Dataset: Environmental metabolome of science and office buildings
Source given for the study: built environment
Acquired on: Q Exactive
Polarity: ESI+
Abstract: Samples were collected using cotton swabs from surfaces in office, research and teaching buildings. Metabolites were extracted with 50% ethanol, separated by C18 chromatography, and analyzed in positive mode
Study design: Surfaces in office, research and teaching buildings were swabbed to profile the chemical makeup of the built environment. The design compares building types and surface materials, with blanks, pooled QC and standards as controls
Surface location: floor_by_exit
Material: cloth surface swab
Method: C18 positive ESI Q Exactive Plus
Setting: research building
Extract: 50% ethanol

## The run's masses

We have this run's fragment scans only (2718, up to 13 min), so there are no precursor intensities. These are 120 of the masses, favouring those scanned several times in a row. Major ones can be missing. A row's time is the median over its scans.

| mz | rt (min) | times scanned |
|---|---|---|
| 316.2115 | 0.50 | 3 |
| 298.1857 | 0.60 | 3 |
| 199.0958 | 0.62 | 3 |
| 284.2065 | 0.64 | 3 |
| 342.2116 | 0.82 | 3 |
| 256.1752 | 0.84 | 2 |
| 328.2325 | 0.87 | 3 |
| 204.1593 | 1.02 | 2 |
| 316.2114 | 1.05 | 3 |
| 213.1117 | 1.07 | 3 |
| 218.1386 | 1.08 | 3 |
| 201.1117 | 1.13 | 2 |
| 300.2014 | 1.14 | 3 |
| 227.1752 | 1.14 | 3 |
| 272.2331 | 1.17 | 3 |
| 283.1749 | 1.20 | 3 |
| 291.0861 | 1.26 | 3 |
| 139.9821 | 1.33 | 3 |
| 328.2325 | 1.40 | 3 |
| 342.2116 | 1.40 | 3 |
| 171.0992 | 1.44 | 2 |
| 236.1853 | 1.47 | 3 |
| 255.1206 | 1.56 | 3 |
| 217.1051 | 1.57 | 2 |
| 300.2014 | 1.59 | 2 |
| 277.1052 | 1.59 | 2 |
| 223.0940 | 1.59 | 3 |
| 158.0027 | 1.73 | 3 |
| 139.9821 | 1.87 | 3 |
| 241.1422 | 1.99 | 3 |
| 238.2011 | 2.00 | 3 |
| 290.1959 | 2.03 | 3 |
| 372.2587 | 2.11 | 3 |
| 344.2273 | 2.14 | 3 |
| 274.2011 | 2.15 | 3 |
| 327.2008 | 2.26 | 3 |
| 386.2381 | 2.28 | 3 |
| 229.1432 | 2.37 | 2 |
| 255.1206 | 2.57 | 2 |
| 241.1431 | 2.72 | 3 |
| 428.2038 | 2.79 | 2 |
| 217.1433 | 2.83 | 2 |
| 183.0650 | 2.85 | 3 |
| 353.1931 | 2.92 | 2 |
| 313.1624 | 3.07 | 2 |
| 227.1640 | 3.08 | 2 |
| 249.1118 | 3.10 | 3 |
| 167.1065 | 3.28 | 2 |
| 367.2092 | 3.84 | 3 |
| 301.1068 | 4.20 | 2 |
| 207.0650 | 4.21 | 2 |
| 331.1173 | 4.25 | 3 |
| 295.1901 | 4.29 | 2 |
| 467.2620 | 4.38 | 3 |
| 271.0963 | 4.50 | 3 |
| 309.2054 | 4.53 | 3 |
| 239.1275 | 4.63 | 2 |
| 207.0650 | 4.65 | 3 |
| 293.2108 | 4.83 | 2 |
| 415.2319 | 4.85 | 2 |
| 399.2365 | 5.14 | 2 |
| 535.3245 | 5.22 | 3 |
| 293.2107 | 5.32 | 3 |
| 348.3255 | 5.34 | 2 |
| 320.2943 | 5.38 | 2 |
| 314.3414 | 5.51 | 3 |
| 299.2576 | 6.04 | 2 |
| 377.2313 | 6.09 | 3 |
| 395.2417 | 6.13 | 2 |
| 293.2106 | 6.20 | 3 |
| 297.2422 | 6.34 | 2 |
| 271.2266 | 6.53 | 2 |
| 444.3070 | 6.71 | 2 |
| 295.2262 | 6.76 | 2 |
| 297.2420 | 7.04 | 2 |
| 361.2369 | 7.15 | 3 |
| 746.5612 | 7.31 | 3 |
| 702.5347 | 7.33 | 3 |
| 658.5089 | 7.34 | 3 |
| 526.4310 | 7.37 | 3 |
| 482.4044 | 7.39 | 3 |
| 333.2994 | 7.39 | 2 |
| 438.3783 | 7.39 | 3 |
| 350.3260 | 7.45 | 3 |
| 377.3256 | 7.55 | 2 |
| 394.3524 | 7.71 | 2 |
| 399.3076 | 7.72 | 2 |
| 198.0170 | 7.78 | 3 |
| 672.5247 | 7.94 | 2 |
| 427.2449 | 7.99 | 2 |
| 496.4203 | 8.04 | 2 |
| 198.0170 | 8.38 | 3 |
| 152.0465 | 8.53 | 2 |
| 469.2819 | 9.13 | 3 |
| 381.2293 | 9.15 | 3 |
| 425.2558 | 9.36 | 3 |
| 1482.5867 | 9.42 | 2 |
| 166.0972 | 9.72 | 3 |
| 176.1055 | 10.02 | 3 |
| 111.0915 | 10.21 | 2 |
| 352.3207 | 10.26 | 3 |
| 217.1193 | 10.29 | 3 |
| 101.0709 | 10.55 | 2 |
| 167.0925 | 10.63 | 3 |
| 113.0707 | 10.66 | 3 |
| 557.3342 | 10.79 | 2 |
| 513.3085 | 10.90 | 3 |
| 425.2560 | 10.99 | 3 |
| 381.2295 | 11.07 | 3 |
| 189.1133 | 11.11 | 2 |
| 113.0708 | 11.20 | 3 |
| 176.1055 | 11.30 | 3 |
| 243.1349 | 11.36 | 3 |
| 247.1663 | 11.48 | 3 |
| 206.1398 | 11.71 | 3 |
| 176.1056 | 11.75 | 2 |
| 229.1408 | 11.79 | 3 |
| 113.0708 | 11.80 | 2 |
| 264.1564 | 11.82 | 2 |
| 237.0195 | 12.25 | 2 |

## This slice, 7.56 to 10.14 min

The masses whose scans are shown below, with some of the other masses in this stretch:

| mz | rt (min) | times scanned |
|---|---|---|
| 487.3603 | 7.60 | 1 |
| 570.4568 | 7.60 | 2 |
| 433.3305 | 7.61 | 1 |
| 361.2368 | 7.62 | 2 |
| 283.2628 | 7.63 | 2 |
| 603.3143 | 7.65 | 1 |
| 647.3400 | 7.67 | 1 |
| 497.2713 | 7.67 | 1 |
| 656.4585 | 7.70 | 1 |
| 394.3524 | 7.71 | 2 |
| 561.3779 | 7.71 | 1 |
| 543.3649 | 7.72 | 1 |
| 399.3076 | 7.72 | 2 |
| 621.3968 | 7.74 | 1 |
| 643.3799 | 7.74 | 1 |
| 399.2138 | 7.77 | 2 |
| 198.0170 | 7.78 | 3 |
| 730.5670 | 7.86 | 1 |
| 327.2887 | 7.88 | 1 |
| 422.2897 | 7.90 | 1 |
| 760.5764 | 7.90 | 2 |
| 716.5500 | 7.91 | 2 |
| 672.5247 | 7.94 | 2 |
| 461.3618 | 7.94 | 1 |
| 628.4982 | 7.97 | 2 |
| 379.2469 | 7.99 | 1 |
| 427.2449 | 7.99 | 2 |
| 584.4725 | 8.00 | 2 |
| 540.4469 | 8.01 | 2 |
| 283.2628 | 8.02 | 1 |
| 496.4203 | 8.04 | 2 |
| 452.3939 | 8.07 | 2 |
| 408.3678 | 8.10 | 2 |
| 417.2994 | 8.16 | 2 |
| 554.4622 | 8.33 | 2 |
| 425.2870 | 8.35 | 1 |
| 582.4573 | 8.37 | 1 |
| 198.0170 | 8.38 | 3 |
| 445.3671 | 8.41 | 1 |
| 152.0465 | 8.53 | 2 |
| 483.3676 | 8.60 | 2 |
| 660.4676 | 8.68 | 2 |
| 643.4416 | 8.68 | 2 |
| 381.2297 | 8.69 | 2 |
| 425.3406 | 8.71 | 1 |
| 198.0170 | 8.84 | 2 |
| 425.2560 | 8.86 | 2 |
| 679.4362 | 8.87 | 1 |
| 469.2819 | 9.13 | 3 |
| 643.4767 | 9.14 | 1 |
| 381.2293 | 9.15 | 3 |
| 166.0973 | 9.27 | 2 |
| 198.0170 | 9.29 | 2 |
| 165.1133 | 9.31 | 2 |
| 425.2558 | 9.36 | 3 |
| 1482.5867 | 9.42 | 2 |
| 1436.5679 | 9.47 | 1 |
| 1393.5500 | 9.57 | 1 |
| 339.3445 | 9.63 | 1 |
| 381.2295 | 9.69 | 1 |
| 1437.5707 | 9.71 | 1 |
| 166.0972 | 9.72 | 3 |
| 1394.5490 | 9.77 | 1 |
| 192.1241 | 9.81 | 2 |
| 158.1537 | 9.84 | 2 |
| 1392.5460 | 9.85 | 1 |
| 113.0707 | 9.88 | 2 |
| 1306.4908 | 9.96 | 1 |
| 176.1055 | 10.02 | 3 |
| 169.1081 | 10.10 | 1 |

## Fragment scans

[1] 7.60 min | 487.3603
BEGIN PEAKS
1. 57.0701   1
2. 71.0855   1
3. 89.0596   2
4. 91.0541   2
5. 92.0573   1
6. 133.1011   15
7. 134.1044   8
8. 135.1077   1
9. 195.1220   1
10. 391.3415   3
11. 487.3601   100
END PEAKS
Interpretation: C25H52NaO7+; most likely C25H52O7 as [M+Na]+. No structure assigned. This ion alone may not settle the call.
Peaks:
487.3601 C25H52NaO7+ precursor
391.3415 C22H47O5+ (loss of C3H5NaO2)
195.1220 C8H19O5+
133.1011 C10H13+
91.0541 C7H7+
71.0855 C5H11+
57.0701 C4H9+

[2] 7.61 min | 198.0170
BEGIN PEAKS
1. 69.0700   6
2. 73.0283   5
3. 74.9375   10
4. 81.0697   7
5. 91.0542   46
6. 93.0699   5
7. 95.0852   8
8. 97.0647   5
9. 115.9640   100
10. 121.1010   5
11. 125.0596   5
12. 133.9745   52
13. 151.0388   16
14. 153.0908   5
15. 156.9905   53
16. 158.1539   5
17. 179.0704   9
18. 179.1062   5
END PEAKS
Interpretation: Low-mass fragments fit 73.0283 C3H5O2+.

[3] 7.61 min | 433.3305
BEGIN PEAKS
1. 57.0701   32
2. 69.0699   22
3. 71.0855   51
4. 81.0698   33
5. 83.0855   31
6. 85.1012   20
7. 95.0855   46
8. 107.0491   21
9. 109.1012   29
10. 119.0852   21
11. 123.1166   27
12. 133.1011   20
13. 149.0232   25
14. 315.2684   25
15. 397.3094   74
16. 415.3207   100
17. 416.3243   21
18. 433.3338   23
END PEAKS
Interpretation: Composition C27H45O4+; not identified further.
Peaks:
433.3338 C27H45O4+ precursor
415.3207 C27H43O3+ (loss of H2O)
397.3094 C27H41O2+ (loss of 2 H2O)
315.2684 C22H35O+ (loss of C5H10O3)
149.0232 C8H5O3+
133.1011 C10H13+
123.1166 C9H15+
119.0852 C9H11+
109.1012 C8H13+
107.0491 C7H7O+
95.0855 C7H11+
85.1012 C6H13+
83.0855 C6H11+
81.0698 C6H9+
71.0855 C5H11+
69.0699 C5H9+
57.0701 C4H9+

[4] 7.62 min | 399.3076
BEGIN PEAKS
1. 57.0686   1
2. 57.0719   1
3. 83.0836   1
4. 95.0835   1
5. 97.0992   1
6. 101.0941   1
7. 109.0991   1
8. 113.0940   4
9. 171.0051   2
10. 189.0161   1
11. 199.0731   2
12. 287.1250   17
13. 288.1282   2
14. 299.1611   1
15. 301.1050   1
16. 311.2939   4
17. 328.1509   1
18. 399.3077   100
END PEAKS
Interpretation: Tentative composition C21H44NaO5+. This scan alone may not settle the call.

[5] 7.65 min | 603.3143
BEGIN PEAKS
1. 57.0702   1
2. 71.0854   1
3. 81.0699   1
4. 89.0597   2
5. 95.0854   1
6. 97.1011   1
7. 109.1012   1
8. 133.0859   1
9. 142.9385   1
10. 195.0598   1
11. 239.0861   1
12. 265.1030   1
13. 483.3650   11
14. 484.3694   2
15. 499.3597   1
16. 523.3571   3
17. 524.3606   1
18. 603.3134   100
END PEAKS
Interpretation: Neutral losses: SO3 to 523.3571. Low-mass fragments fit 133.0859 C6H13O3+, 109.1012 C8H13+, 97.1011 C7H13+, 95.0854 C7H11+, 89.0597 C4H9O2+, 81.0699 C6H9+, 71.0854 C5H11+, 57.0702 C4H9+. Commonly read as 89.0597 (polyethylene glycol unit), though other structures fit.

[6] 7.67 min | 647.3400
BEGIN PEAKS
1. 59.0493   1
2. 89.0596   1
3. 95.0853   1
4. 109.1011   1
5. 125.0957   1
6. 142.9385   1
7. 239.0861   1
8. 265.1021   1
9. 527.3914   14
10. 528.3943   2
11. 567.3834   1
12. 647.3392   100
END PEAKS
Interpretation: Neutral losses: SO3 to 567.3834. Low-mass fragments fit 89.0596 C4H9O2+, 59.0493 C3H7O+.

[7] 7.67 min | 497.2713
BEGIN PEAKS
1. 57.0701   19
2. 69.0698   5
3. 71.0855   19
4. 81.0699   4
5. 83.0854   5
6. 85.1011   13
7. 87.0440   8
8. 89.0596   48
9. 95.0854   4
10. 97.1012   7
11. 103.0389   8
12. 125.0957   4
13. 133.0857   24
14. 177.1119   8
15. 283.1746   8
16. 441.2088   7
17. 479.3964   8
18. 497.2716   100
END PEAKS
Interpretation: C24H42NaO9+; most likely C24H42O9 as [M+Na]+. No structure assigned. This scan alone may not settle the call.
Peaks:
497.2716 C24H42NaO9+ precursor
441.2088 C20H34NaO9+ (loss of C4H8)
283.1746 C12H27O7+
177.1119 C8H17O4+
133.0857 C6H13O3+
125.0957 C8H13O+
103.0389 C4H7O3+
97.1012 C7H13+
95.0854 C7H11+
89.0596 C4H9O2+
87.0440 C4H7O2+
85.1011 C6H13+
83.0854 C6H11+
81.0699 C6H9+
71.0855 C5H11+
69.0698 C5H9+
57.0701 C4H9+

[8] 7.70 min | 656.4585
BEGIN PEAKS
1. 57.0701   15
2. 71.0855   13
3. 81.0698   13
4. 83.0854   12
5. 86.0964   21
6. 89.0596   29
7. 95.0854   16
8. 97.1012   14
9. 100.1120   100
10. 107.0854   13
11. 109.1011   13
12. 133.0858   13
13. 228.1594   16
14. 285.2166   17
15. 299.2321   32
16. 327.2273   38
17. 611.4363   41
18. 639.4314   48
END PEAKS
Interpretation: C33H62N5O8+; most likely C33H58N4O8 as [M+NH4]+. No structure assigned.
Peaks:
639.4314 C33H59N4O8+ (loss of NH3)
611.4363 C32H59N4O7+ (loss of CH3NO)
327.2273 C17H31N2O4+
299.2321 C16H31N2O3+
285.2166 C15H29N2O3+
228.1594 C12H22NO3+
109.1011 C8H13+
107.0854 C8H11+
100.1120 C6H14N+
97.1012 C7H13+
95.0854 C7H11+
86.0964 C5H12N+
83.0854 C6H11+
81.0698 C6H9+
71.0855 C5H11+
57.0701 C4H9+
Possible structures for C33H58N4O8 [M+NH4]+ (probability):
0.10 CC(C)CC1NC(=O)C(C(C)C)NC(=O)CC(C)COC(=O)C(CC(C)C)N(C)C(=O)C(C(C)C)NC(=O)C(C(C)C)OC1=O
0.06 Sporidesmolide-I, CC(C)CC1N=C(O)C(C(C)C)N=C(O)C(C(C)C)OC(=O)C(CC(C)C)N(C)C(=O)C(C(C)C)N=C(O)C(C(C)C)OC1=O
0.84 not listed

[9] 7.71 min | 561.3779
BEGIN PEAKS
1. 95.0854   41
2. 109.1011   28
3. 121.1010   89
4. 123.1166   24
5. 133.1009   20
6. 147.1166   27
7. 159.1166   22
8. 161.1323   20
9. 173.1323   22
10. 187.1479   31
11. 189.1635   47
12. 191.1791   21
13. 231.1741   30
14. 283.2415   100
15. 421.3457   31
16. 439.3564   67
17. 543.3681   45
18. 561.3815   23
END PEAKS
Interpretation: Composition C33H53O7+; not identified further.
Peaks:
561.3815 C33H53O7+ precursor
543.3681 C33H51O6+ (loss of H2O)
439.3564 C30H47O2+ (loss of C3H6O5)
421.3457 C30H45O+ (loss of C3H8O6)
283.2415 C21H31+
231.1741 C16H23O+
191.1791 C14H23+
189.1635 C14H21+
187.1479 C14H19+
173.1323 C13H17+
161.1323 C12H17+
159.1166 C12H15+
147.1166 C11H15+
133.1009 C10H13+
123.1166 C9H15+
121.1010 C9H13+
109.1011 C8H13+
95.0854 C7H11+

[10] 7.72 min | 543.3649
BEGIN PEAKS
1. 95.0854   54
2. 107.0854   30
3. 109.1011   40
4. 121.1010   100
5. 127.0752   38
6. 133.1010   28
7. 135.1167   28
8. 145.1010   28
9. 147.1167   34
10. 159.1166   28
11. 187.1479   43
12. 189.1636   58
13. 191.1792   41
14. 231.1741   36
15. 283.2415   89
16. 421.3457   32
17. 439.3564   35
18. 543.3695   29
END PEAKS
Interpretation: Tentative composition C33H51O6+. This ion alone may not settle the call.
Peaks:
543.3695 C33H51O6+ precursor
439.3564 C30H47O2+ (loss of C3H4O4)
421.3457 C30H45O+ (loss of C3H6O5)
283.2415 C21H31+
231.1741 C16H23O+
191.1792 C14H23+
189.1636 C14H21+
187.1479 C14H19+
159.1166 C12H15+
147.1167 C11H15+
145.1010 C11H13+
135.1167 C10H15+
133.1010 C10H13+
127.0752 C7H11O2+
121.1010 C9H13+
109.1011 C8H13+
107.0854 C8H11+
95.0854 C7H11+

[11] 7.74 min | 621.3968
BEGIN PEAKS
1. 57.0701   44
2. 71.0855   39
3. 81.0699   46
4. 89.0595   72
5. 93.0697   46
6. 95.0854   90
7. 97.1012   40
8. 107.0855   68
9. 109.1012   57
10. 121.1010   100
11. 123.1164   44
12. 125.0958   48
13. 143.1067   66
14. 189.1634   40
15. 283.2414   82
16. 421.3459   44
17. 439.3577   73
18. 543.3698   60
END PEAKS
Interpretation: C35H56O9, [M+H]+: C=C(C)C(O)CCC(C)(O)C1(O)CCC2(C)C1C(OC(C)=O)CC1C3(C)CCC(OC(=O)CC(=O)O)C(C)(C)C3CCC12C or an isomer (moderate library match).
Peaks:
439.3577 C30H47O2+ (loss of C5H10O7)
421.3459 C30H45O+
283.2414 C21H31+
189.1634 C14H21+
125.0958 C8H13O+
123.1164 C9H15+
121.1010 C9H13+
109.1012 C8H13+
107.0855 C8H11+
95.0854 C7H11+
93.0697 C7H9+
81.0699 C6H9+

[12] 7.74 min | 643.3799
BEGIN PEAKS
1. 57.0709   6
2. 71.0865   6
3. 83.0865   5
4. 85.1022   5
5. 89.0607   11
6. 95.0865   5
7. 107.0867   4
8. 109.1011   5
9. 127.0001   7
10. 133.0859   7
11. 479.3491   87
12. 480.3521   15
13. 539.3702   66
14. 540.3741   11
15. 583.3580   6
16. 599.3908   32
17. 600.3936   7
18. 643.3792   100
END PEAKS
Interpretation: Comes out with scan 11, and the two masses fit one molecule, C35H56O9, as [M+H]+ there and [M+Na]+ here. Likely C=C(C)C(O)CCC(C)(O)C1(O)CCC2(C)C1C(OC(C)=O)CC1C3(C)CCC(OC(=O)CC(=O)O)C(C)(C)C3CCC12C or a close isomer (C35H56O9, [M+Na]+). This ion alone may not settle the call.
Peaks:
643.3792 C35H56NaO9+ precursor
599.3908 C34H56NaO7+ (loss of CO2)
583.3580 C33H52NaO7+ (loss of C2H4O2)
539.3702 C32H52NaO5+ (loss of C3H4O4)
479.3491 C30H48NaO3+ (loss of C5H8O6)
127.0001 C3H4NaO4+
109.1011 C8H13+

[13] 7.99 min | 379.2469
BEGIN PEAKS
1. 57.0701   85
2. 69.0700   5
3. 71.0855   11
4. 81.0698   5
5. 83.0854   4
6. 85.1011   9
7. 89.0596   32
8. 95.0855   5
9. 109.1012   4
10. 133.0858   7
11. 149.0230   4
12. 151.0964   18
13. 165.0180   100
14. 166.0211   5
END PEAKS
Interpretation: C22H35O5+; most likely C22H34O5 as [M+H]+. No structure assigned.
Peaks:
165.0180 C8H5O4+
151.0964 C6H15O4+
149.0230 C8H5O3+
109.1012 C8H13+
95.0855 C7H11+
85.1011 C6H13+
83.0854 C6H11+
81.0698 C6H9+
71.0855 C5H11+
69.0700 C5H9+
57.0701 C4H9+

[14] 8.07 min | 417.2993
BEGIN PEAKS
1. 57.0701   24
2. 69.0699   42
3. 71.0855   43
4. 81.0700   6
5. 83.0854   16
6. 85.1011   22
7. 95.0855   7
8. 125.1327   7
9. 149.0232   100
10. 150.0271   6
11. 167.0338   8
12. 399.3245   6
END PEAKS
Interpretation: Level 3: related to the [M+H]+ ion of a known compound, CC(CC(=O)OCC=CCO)C1CCC2C3CCC4CC(O)CCC4(C)C3CCC12C, with -CH4 (-16.0313 Da). Likely C26H40O4, observed as [M+H]+. The scaffold is a hypothesis.
Peaks:
167.0338 C8H7O4+
149.0232 C8H5O3+
125.1327 C9H17+
85.1011 C6H13+
83.0854 C6H11+
71.0855 C5H11+
69.0699 C5H9+
57.0701 C4H9+

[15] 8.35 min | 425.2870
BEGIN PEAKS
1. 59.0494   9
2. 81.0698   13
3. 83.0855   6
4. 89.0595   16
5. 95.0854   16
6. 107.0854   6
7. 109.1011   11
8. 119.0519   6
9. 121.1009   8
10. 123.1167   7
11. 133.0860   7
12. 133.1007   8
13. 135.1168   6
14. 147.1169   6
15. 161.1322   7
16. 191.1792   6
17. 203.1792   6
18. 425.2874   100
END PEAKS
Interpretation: Composition C24H41O6+; not identified further.
Peaks:
425.2874 C24H41O6+ precursor
203.1792 C15H23+
191.1792 C14H23+
161.1322 C12H17+
147.1169 C11H15+
135.1168 C10H15+
133.1007 C10H13+
123.1167 C9H15+
121.1009 C9H13+
109.1011 C8H13+
107.0854 C8H11+
95.0854 C7H11+
83.0855 C6H11+
81.0698 C6H9+
59.0494 C3H7O+

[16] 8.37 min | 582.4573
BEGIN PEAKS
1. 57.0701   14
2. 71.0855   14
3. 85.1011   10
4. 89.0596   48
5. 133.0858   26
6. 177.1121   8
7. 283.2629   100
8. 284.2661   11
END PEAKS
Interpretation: Composition C30H64NO9+; not identified further.
Peaks:
283.2629 C18H35O2+
177.1121 C8H17O4+
133.0858 C6H13O3+
89.0596 C4H9O2+
85.1011 C6H13+
71.0855 C5H11+
57.0701 C4H9+

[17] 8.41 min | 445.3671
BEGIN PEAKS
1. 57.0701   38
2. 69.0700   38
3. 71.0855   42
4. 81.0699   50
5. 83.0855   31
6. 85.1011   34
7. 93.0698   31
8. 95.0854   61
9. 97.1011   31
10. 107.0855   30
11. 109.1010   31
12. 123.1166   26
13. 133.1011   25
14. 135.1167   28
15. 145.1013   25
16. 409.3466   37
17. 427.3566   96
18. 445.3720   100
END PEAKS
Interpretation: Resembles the [M+H]+ spectrum of Ergosterol peroxide (CC(C)C(C)C=CC(C)C1CCC2C1(C)CCC1C23C=CC2(CC(O)CCC12C)OO3, m/z 429.3363); the precursor differs by +CH4. Ion C29H49O3+, neutral C29H48O3. The scaffold is a hypothesis.
Peaks:
445.3720 C29H49O3+ precursor
427.3566 C29H47O2+ (loss of H2O)
409.3466 C29H45O+ (loss of 2 H2O)
145.1013 C11H13+
135.1167 C10H15+
133.1011 C10H13+
123.1166 C9H15+
109.1010 C8H13+
107.0855 C8H11+
97.1011 C7H13+
95.0854 C7H11+
93.0698 C7H9+
85.1011 C6H13+
83.0855 C6H11+
81.0699 C6H9+
71.0855 C5H11+
69.0700 C5H9+
57.0701 C4H9+

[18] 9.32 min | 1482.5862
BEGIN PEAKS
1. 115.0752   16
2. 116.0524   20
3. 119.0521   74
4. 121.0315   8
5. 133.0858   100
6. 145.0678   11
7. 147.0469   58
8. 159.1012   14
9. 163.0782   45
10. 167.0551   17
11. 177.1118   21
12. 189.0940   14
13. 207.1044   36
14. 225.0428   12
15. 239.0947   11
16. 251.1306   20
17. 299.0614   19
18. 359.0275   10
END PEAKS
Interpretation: Low-mass fragments fit 159.1012 C8H15O3+, 133.0858 C6H13O3+, 115.0752 C6H11O2+. Commonly read as 133.0858 (polyethylene glycol unit), though other structures fit.

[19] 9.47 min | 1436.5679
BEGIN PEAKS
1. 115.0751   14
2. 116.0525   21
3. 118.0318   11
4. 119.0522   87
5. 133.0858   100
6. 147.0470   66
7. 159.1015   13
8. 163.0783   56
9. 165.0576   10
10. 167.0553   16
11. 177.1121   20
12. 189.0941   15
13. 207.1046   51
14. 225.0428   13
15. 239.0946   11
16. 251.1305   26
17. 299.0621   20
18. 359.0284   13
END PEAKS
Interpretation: Low-mass fragments fit 159.1015 C8H15O3+, 133.0858 C6H13O3+, 115.0751 C6H11O2+. Commonly read as 133.0858 (polyethylene glycol unit), though other structures fit.

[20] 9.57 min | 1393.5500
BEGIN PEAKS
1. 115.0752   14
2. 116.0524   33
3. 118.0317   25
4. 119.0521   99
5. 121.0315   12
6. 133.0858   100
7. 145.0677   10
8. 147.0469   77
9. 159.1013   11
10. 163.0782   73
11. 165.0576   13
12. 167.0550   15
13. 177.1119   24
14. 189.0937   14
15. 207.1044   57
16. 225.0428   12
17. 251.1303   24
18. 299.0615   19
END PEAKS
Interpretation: Low-mass fragments fit 159.1013 C8H15O3+, 133.0858 C6H13O3+, 115.0752 C6H11O2+. Commonly read as 133.0858 (polyethylene glycol unit), though other structures fit.

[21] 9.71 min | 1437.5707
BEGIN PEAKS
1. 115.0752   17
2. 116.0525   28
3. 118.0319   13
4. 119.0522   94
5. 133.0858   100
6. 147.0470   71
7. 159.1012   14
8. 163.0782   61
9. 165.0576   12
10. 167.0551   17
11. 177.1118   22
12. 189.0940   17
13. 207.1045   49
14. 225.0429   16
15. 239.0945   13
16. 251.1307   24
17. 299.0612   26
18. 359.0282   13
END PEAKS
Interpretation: Low-mass fragments fit 159.1012 C8H15O3+, 133.0858 C6H13O3+, 115.0752 C6H11O2+. Commonly read as 133.0858 (polyethylene glycol unit), though other structures fit.

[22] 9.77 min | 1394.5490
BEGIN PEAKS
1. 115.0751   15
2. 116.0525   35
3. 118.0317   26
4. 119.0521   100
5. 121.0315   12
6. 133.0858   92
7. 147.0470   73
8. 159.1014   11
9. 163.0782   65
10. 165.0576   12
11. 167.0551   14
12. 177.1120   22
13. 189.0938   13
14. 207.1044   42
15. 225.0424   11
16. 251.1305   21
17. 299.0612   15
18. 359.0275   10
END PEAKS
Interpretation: Low-mass fragments fit 159.1014 C8H15O3+, 133.0858 C6H13O3+, 115.0751 C6H11O2+. Commonly read as 133.0858 (polyethylene glycol unit), though other structures fit.

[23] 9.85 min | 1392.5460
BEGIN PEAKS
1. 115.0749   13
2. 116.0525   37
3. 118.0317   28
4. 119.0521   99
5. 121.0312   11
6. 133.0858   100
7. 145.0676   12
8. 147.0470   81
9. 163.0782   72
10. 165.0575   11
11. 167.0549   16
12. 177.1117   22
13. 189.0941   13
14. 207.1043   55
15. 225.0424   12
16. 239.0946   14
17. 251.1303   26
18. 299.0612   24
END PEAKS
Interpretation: Low-mass fragments fit 133.0858 C6H13O3+, 115.0749 C6H11O2+. Commonly read as 133.0858 (polyethylene glycol unit), though other structures fit.

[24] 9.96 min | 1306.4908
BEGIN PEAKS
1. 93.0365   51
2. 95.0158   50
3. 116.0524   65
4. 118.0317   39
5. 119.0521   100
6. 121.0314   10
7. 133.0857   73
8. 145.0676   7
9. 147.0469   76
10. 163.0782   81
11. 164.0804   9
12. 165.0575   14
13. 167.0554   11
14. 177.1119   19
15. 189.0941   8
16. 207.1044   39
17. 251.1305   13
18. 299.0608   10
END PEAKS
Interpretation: Low-mass fragments fit 133.0857 C6H13O3+. Commonly read as 133.0857 (polyethylene glycol unit), though other structures fit.

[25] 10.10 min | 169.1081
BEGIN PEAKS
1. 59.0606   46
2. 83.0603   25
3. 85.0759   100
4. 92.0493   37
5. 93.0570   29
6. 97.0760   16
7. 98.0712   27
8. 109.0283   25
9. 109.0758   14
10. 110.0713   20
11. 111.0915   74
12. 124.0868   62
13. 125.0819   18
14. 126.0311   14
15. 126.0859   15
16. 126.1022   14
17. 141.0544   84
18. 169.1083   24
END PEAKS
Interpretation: Composition C7H13N4O+; not identified further.
Peaks:
169.1083 C7H13N4O+ precursor
126.1022 C6H12N3+ (loss of HNCO)
125.0819 C5H9N4+ (loss of C2H4O)
124.0868 C6H10N3+ (loss of CH3NO)
111.0915 C6H11N2+ (loss of CH2N2O)
110.0713 C5H8N3+ (loss of C2H5NO)
109.0758 C6H9N2+ (loss of CH4N2O)
98.0712 C4H8N3+ (loss of C3H5NO)
97.0760 C5H9N2+ (loss of C2H4N2O)
93.0570 C6H7N+•
92.0493 C6H6N+ (loss of CH7N3O)
85.0759 C4H9N2+ (loss of C3H4N2O)
83.0603 C4H7N2+ (loss of C3H6N2O)
59.0606 C2H7N2+ (loss of C5H6N2O)

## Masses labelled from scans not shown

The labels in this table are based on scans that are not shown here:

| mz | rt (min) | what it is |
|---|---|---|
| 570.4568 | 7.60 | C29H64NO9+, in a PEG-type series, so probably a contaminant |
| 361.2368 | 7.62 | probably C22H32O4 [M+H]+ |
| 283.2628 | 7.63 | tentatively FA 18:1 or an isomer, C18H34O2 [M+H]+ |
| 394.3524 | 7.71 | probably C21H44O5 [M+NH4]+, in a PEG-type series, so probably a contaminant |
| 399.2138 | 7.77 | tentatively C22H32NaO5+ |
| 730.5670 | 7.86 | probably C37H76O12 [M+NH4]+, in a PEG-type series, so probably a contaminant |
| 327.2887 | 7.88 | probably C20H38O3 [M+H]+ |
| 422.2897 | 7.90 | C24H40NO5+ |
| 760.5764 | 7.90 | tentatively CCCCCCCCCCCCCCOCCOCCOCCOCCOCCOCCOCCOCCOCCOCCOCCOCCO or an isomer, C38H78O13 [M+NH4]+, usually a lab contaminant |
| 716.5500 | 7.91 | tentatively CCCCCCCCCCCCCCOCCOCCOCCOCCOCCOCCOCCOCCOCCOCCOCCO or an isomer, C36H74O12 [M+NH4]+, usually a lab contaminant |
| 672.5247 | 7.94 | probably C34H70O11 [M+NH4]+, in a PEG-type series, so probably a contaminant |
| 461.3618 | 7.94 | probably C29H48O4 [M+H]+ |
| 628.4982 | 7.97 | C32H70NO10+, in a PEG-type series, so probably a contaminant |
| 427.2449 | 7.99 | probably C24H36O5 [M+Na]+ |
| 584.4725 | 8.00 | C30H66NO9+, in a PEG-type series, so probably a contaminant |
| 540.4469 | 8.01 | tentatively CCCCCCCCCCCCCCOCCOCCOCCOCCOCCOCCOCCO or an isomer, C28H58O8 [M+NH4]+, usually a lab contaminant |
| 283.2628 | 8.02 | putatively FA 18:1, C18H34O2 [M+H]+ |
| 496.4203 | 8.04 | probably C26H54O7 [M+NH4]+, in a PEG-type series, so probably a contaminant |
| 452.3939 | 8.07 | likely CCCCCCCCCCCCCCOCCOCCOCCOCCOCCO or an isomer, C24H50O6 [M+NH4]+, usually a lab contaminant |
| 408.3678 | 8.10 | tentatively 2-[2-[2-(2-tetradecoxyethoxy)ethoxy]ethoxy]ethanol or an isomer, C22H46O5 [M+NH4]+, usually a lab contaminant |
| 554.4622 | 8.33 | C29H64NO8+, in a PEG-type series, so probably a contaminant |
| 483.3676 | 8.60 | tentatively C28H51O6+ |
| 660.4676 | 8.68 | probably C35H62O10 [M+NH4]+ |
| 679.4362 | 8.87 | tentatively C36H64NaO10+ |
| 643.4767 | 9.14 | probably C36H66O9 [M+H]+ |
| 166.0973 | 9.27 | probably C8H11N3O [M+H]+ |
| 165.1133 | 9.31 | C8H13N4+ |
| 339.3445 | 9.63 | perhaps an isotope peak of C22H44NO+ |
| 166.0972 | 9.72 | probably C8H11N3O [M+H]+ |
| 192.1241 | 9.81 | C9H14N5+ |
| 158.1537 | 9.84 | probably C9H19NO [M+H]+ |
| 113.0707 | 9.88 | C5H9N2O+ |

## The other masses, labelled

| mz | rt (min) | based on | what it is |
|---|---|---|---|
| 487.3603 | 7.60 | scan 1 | probably C25H52O7 [M+Na]+ |
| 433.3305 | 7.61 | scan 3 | C27H45O4+ |
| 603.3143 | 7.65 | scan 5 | no label |
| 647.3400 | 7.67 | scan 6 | no label |
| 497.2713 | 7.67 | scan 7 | probably C24H42O9 [M+Na]+ |
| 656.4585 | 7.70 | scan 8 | probably C33H58N4O8 [M+NH4]+ |
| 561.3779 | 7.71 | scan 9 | C33H53O7+ |
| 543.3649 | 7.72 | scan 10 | tentatively C33H51O6+ |
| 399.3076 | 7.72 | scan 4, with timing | probably [M+Na]+ of the molecule that gives 394.3524 (C21H44O5), in a PEG-type series, so probably a contaminant |
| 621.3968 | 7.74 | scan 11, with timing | probably [M+H]+ of the molecule that gives 643.3799 (C35H56O9) |
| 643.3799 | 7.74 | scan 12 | likely C=C(C)C(O)CCC(C)(O)C1(O)CCC2(C)C1C(OC(C)=O)CC1C3(C)CCC(OC(=O)CC(=O)O)C(C)(C)C3CCC12C or an isomer, C35H56O9 [M+Na]+ |
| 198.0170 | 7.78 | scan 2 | no label |
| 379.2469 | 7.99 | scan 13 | probably C22H34O5 [M+H]+ |
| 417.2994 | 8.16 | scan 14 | probably C26H40O4 [M+H]+ |
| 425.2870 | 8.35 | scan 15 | C24H41O6+ |
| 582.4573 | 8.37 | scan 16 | C30H64NO9+ |
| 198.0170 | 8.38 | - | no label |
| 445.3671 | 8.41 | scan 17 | probably C29H48O3 [M+H]+ |
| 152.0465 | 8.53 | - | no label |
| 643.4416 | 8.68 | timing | probably [M+H]+ of the molecule that gives 660.4676 (C35H62O10) |
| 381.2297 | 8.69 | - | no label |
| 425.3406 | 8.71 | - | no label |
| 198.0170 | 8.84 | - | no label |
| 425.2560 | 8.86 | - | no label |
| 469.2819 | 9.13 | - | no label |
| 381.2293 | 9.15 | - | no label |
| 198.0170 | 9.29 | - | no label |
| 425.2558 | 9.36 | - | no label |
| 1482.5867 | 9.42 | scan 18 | no label |
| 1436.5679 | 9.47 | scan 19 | no label |
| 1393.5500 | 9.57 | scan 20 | no label |
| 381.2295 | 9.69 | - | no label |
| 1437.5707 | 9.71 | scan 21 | no label |
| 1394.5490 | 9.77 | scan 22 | no label |
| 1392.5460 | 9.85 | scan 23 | no label |
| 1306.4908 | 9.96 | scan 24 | no label |
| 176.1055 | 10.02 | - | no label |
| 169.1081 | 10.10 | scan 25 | C7H13N4O+ |

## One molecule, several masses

- At 7.71 min, 2 masses probably come from one molecule, C21H44O5, in a PEG-type series, so probably a contaminant: 394.3524 [M+NH4]+ and 399.3076 [M+Na]+.
- At 7.74 min, 2 masses probably come from one molecule, likely C=C(C)C(O)CCC(C)(O)C1(O)CCC2(C)C1C(OC(C)=O)CC1C3(C)CCC(OC(=O)CC(=O)O)C(C)(C)C3CCC12C or an isomer (C35H56O9): 643.3799 [M+Na]+ and 621.3968 [M+H]+.
- At 8.68 min, 2 masses probably come from one molecule, C35H62O10: 660.4676 [M+NH4]+ and 643.4416 [M+H]+.